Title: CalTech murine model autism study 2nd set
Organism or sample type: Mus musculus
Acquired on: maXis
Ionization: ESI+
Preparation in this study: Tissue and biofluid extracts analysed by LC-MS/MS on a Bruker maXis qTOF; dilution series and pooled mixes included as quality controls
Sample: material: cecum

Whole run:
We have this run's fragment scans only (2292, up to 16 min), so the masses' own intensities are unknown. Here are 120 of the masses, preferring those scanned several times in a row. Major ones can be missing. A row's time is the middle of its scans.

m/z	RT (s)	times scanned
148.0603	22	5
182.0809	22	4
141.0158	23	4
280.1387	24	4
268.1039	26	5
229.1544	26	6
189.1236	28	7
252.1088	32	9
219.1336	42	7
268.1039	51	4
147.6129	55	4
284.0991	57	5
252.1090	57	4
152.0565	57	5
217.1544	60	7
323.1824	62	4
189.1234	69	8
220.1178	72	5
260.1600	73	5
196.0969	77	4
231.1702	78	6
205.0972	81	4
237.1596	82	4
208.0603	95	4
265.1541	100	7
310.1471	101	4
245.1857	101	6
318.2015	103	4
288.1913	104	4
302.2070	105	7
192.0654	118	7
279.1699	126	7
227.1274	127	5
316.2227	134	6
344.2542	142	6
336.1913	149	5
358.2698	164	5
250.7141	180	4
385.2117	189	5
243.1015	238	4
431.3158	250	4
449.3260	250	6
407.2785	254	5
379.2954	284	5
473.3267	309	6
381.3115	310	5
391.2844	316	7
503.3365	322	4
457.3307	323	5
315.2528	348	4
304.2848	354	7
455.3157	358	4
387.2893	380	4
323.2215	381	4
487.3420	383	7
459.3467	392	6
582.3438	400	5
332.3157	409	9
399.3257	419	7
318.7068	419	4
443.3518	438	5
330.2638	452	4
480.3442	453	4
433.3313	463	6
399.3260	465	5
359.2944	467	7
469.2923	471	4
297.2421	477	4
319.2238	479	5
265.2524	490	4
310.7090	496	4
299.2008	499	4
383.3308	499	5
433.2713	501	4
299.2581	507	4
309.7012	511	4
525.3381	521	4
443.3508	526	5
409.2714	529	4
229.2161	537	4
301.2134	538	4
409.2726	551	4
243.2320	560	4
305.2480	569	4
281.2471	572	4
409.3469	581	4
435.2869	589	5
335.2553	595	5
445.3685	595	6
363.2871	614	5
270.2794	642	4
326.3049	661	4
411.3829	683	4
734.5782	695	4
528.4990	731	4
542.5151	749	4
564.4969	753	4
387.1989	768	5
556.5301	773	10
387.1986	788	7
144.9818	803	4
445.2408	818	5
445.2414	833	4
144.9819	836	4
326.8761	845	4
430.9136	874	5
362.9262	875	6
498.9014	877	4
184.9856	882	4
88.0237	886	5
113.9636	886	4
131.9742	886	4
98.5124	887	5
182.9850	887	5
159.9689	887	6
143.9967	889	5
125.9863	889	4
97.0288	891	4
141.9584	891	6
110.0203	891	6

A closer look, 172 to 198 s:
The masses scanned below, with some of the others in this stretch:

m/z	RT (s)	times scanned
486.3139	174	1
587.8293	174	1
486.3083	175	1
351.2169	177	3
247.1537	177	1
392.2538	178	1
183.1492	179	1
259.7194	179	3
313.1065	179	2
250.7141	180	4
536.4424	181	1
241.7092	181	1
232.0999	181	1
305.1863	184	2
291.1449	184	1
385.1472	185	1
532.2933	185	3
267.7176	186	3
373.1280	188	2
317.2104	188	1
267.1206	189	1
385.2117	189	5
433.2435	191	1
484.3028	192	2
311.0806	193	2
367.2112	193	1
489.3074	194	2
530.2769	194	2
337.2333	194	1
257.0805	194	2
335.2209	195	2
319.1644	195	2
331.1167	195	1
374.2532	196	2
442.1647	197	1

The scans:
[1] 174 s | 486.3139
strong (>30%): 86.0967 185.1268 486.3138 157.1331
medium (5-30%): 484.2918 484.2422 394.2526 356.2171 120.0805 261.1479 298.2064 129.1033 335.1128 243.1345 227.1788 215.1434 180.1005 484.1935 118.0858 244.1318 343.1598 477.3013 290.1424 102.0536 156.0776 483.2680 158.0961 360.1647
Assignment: Small ions: 158.0961 C11H12N+, 129.1033 C6H13N2O+, 120.0805 C8H10N+, 118.0858 C5H12NO2+, 86.0967 C5H12N+.

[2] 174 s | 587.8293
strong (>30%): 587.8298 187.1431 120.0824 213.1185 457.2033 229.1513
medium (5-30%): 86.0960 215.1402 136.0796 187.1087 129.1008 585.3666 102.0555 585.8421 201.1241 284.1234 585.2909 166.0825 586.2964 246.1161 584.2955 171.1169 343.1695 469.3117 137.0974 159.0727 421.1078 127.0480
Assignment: Small ions: 171.1169 C13H15+, 137.0974 C9H13O+, 102.0555 C4H8NO2+, 86.0960 C5H12N+.

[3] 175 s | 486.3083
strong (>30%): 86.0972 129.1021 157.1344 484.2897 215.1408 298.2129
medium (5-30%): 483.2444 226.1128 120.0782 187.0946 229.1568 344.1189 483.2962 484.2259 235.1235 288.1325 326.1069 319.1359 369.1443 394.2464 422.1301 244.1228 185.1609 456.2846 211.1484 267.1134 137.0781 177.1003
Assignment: Small ions: 157.1344 C8H17N2O+, 86.0972 C5H12N+.

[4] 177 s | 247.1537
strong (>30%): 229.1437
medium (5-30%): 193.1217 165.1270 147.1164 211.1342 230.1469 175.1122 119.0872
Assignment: C12H23O5+; most likely C12H22O5 as [M+H]+. No structure assigned. (p = 0.97).
Peak formulas, by exact mass:
  m/z 147.1164 C11H15+
  m/z 165.1270 C11H17O+
  m/z 175.1122 C12H15O+
  m/z 193.1217 C12H17O2+ (3 H2O lost)
  m/z 211.1342 C12H19O3+ (2 H2O lost)
  m/z 229.1437 C12H21O4+ (H2O lost)

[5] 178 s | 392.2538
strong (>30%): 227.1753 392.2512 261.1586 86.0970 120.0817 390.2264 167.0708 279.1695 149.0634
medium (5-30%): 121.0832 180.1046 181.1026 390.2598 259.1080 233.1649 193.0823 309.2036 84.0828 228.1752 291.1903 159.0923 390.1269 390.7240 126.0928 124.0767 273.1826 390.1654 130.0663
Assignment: Best ion formula, uncertain: C21H34N3O4+. (p = 0.60).
Chance of each structure for C21H33N3O4 [M+H]+:
  Leu-Phe-Leu, CC(C)CC(N)C(=O)NC(Cc1ccccc1)C(=O)NC(CC(C)C)C(=O)O, p=0.09
  Ile-Phe-Leu, CCC(C)C(N)C(=O)NC(Cc1ccccc1)C(=O)NC(CC(C)C)C(=O)O, p=0.08
  Leu-Phe-Ile, CCC(C)C(NC(=O)C(Cc1ccccc1)NC(=O)C(N)CC(C)C)C(=O)O, p=0.06
  Leu-Leu-Phe, CC(C)CC(N)C(=O)NC(CC(C)C)C(=O)NC(Cc1ccccc1)C(=O)O, p=0.04
  not listed, p=0.73
Peak formulas, by exact mass:
  m/z 86.0970 C5H12N+
  m/z 120.0817 C8H10N+
  m/z 124.0767 C7H10NO+
  m/z 130.0663 C9H8N+
  m/z 159.0923 C10H11N2+
  m/z 167.0708 C9H11O3+
  m/z 181.1026 C14H13+
  m/z 227.1753 C12H23N2O2+ (C9H11NO2 lost)
  m/z 228.1752 C16H22N+ (C5H12N2O4 lost)
  m/z 233.1649 C14H21N2O+ (C7H13NO3 lost)
  m/z 261.1586 C15H21N2O2+ (C6H13NO2 lost)
  m/z 273.1826 C13H25N2O4+ (C8H9N lost)
  m/z 279.1695 C15H23N2O3+ (C6H11NO lost)
  m/z 309.2036 C16H27N3O3+•
  m/z 392.2512 C21H34N3O4+ precursor

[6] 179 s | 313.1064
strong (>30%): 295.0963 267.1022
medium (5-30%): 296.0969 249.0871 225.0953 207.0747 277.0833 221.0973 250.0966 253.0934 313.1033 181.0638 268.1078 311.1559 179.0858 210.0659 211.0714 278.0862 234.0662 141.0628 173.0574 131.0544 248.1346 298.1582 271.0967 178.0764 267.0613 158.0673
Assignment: C18H17O5+; most likely C18H16O5 as [M+H]+. No structure assigned. This scan alone may not settle the call. (p = 0.77).
Peak formulas, by exact mass:
  m/z 179.0858 C14H11+ (C4H6O5 lost)
  m/z 181.0638 C13H9O+ (C5H8O4 lost)
  m/z 221.0973 C16H13O+ (C2H4O4 lost)
  m/z 267.1022 C17H15O3+ (CH2O2 lost)
  m/z 271.0967 C16H15O4+ (C2H2O lost)
  m/z 295.0963 C18H15O4+ (H2O lost)

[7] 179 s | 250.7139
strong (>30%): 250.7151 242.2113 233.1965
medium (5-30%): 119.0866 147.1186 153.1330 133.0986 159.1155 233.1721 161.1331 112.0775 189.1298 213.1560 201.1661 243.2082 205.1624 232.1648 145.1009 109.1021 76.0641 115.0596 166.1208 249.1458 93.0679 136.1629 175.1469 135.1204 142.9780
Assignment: Not annotated.

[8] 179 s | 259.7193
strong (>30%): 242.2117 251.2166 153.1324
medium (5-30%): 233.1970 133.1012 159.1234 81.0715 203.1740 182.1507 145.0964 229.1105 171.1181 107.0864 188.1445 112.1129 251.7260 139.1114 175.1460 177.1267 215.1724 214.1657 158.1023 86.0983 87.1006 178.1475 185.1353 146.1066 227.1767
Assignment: No confident match or formula.

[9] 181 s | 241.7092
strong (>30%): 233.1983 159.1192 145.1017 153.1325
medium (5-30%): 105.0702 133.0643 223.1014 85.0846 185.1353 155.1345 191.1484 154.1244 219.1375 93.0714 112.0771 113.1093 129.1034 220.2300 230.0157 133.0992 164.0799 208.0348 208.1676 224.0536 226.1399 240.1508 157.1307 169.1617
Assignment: No confident match or formula.

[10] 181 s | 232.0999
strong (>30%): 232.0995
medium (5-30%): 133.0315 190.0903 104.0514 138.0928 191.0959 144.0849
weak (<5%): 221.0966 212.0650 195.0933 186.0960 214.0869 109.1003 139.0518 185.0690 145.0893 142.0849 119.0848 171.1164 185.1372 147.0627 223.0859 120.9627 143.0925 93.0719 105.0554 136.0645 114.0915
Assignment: Best ion formula, uncertain: C10H18NO3S+. This scan alone may not settle the call.

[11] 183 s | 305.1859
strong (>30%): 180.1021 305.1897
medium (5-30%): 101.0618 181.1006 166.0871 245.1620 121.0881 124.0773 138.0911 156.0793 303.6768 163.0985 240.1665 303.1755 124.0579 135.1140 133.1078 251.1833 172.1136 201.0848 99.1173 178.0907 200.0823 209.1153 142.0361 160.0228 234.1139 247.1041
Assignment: Small ions: 99.1173 C7H15+. Tentative formulas, best first: C17H25N2O3+ 0.34.

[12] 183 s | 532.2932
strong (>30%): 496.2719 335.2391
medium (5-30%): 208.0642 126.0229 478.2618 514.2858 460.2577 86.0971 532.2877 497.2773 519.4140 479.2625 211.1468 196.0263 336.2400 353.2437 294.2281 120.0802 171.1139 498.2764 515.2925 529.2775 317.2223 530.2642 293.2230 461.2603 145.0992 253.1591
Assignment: C26H46NO8S+; most likely C26H45NO8S as [M+H]+. No structure assigned. (p = 0.92). Class: Steroids and steroid derivatives.
Peak formulas, by exact mass:
  m/z 86.0971 C5H12N+
  m/z 120.0802 C8H10N+
  m/z 126.0229 C2H8NO3S+
  m/z 196.0263 C5H10NO5S+
  m/z 208.0642 C7H14NO4S+
  m/z 211.1468 C16H19+
  m/z 253.1591 C18H21O+
  m/z 294.2281 C14H32NO5+
  m/z 478.2618 C26H40NO5S+ (3 H2O lost)
  m/z 496.2719 C26H42NO6S+ (2 H2O lost)
  m/z 514.2858 C26H44NO7S+ (H2O lost)

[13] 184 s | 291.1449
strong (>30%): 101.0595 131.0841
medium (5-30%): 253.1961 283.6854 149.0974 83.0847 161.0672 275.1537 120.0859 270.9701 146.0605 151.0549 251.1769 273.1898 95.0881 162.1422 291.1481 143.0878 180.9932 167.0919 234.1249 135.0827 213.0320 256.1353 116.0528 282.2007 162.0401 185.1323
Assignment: Best ion formula, uncertain: C13H23O7+. Another ion of the same compound would help confirm this. Much of the strong signal is not assigned to this ion.

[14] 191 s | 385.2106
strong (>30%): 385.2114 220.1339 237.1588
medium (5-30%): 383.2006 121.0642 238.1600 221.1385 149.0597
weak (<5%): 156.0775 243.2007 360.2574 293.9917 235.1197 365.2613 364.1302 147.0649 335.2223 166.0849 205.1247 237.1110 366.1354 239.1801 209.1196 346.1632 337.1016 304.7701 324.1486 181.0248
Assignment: Best ion formula, uncertain: C22H29N2O4+. This scan alone may not settle the call. (p = 0.79).
Peak formulas, by exact mass:
  m/z 121.0642 C8H9O+
  m/z 147.0649 C6H11O4+
  m/z 149.0597 C9H9O2+
  m/z 181.0248 C7H5N2O4+
  m/z 220.1339 C13H18NO2+ (C9H11NO2 lost)
  m/z 237.1110 C13H17O4+ (C9H12N2 lost)
  m/z 237.1588 C13H21N2O2+ (C9H8O2 lost)
  m/z 239.1801 C18H23+ (C4H6N2O4 lost)
  m/z 385.2114 C22H29N2O4+ precursor

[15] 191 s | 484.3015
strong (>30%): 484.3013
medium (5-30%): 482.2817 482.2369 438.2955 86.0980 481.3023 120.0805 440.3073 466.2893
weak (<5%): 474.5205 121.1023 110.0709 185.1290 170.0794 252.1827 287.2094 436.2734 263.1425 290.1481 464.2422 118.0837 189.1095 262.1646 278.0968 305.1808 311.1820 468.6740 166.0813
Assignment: Neutral losses: H2O to 466.2893, CH2O2 to 438.2955. Small ions: 121.1023 C9H13+, 120.0805 C8H10N+.

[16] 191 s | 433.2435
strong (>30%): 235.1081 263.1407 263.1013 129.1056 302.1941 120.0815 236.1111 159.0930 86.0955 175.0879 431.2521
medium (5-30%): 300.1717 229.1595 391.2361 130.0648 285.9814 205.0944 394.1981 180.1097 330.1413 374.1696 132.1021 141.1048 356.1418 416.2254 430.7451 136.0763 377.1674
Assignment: Neutral losses: C3H9N to 374.1696. Small ions: 136.0763 C8H10NO+, 130.0648 C9H8N+, 120.0815 C8H10N+, 86.0955 C5H12N+.

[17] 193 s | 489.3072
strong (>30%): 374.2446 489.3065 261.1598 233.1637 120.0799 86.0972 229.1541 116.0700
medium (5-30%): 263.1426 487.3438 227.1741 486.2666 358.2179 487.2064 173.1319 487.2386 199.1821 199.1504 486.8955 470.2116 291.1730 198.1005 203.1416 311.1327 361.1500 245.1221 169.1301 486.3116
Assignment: Best ion formula, uncertain: C26H41N4O5+. (p = 0.84). Class: Polypeptides.
Peak formulas, by exact mass:
  m/z 86.0972 C5H12N+
  m/z 116.0700 C5H10NO2+
  m/z 120.0799 C8H10N+
  m/z 173.1319 C13H17+
  m/z 198.1005 C9H14N2O3+•
  m/z 199.1821 C11H23N2O+
  m/z 227.1741 C12H23N2O2+
  m/z 229.1541 C11H21N2O3+
  m/z 233.1637 C14H21N2O+
  m/z 261.1598 C15H21N2O2+
  m/z 263.1426 C19H19O+
  m/z 311.1327 C13H19N4O5+ (C13H22 lost)
  m/z 358.2179 C25H28NO+
  m/z 361.1500 C17H21N4O5+ (C9H20 lost)
  m/z 374.2446 C21H32N3O3+ (C5H9NO2 lost)
  m/z 489.3065 C26H41N4O5+ precursor

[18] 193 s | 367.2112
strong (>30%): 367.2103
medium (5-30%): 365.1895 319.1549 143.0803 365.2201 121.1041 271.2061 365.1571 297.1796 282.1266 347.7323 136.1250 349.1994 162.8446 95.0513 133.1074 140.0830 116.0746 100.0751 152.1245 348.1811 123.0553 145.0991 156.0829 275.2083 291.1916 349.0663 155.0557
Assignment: Best ion formula, uncertain: C18H32NaO6+. This scan alone may not settle the call. Much of the strong signal is not assigned to this ion.

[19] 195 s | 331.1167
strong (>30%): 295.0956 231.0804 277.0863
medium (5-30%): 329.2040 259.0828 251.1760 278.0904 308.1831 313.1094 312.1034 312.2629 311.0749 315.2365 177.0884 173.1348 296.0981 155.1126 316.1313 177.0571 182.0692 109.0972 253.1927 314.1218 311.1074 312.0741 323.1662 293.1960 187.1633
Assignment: Best ion formula, uncertain: C18H19O6+.

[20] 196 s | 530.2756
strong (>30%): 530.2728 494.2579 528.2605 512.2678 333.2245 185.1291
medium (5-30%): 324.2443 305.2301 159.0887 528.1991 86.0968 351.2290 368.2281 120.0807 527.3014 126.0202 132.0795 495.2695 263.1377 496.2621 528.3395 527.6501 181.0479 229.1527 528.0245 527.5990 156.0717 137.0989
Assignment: Small ions: 120.0807 C8H10N+, 86.0968 C5H12N+.

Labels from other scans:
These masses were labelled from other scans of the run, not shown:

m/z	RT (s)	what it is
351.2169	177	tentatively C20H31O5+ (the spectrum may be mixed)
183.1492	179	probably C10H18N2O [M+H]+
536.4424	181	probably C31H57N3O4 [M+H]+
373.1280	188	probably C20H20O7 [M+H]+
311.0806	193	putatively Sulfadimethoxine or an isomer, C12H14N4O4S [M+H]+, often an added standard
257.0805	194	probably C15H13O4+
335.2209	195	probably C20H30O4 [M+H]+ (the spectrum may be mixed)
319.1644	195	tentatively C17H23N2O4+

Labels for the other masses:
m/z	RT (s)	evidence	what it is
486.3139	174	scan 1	no label
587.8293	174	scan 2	no label
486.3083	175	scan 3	no label
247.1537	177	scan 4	probably C12H22O5 [M+H]+
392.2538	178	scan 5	tentatively C21H34N3O4+
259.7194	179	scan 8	no label
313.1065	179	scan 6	probably C18H16O5 [M+H]+
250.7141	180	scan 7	no label
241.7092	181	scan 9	no label
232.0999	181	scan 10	tentatively C10H18NO3S+
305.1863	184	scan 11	no label
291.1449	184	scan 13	tentatively C13H23O7+ (the spectrum may be mixed)
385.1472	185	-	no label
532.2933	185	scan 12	probably C26H45NO8S [M+H]+
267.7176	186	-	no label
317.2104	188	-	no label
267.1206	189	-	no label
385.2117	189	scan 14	tentatively C22H29N2O4+
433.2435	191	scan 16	no label
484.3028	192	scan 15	no label
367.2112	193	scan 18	tentatively C18H32NaO6+ (the spectrum may be mixed)
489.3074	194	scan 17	tentatively C26H41N4O5+
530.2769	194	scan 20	no label
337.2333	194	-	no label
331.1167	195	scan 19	tentatively C18H19O6+
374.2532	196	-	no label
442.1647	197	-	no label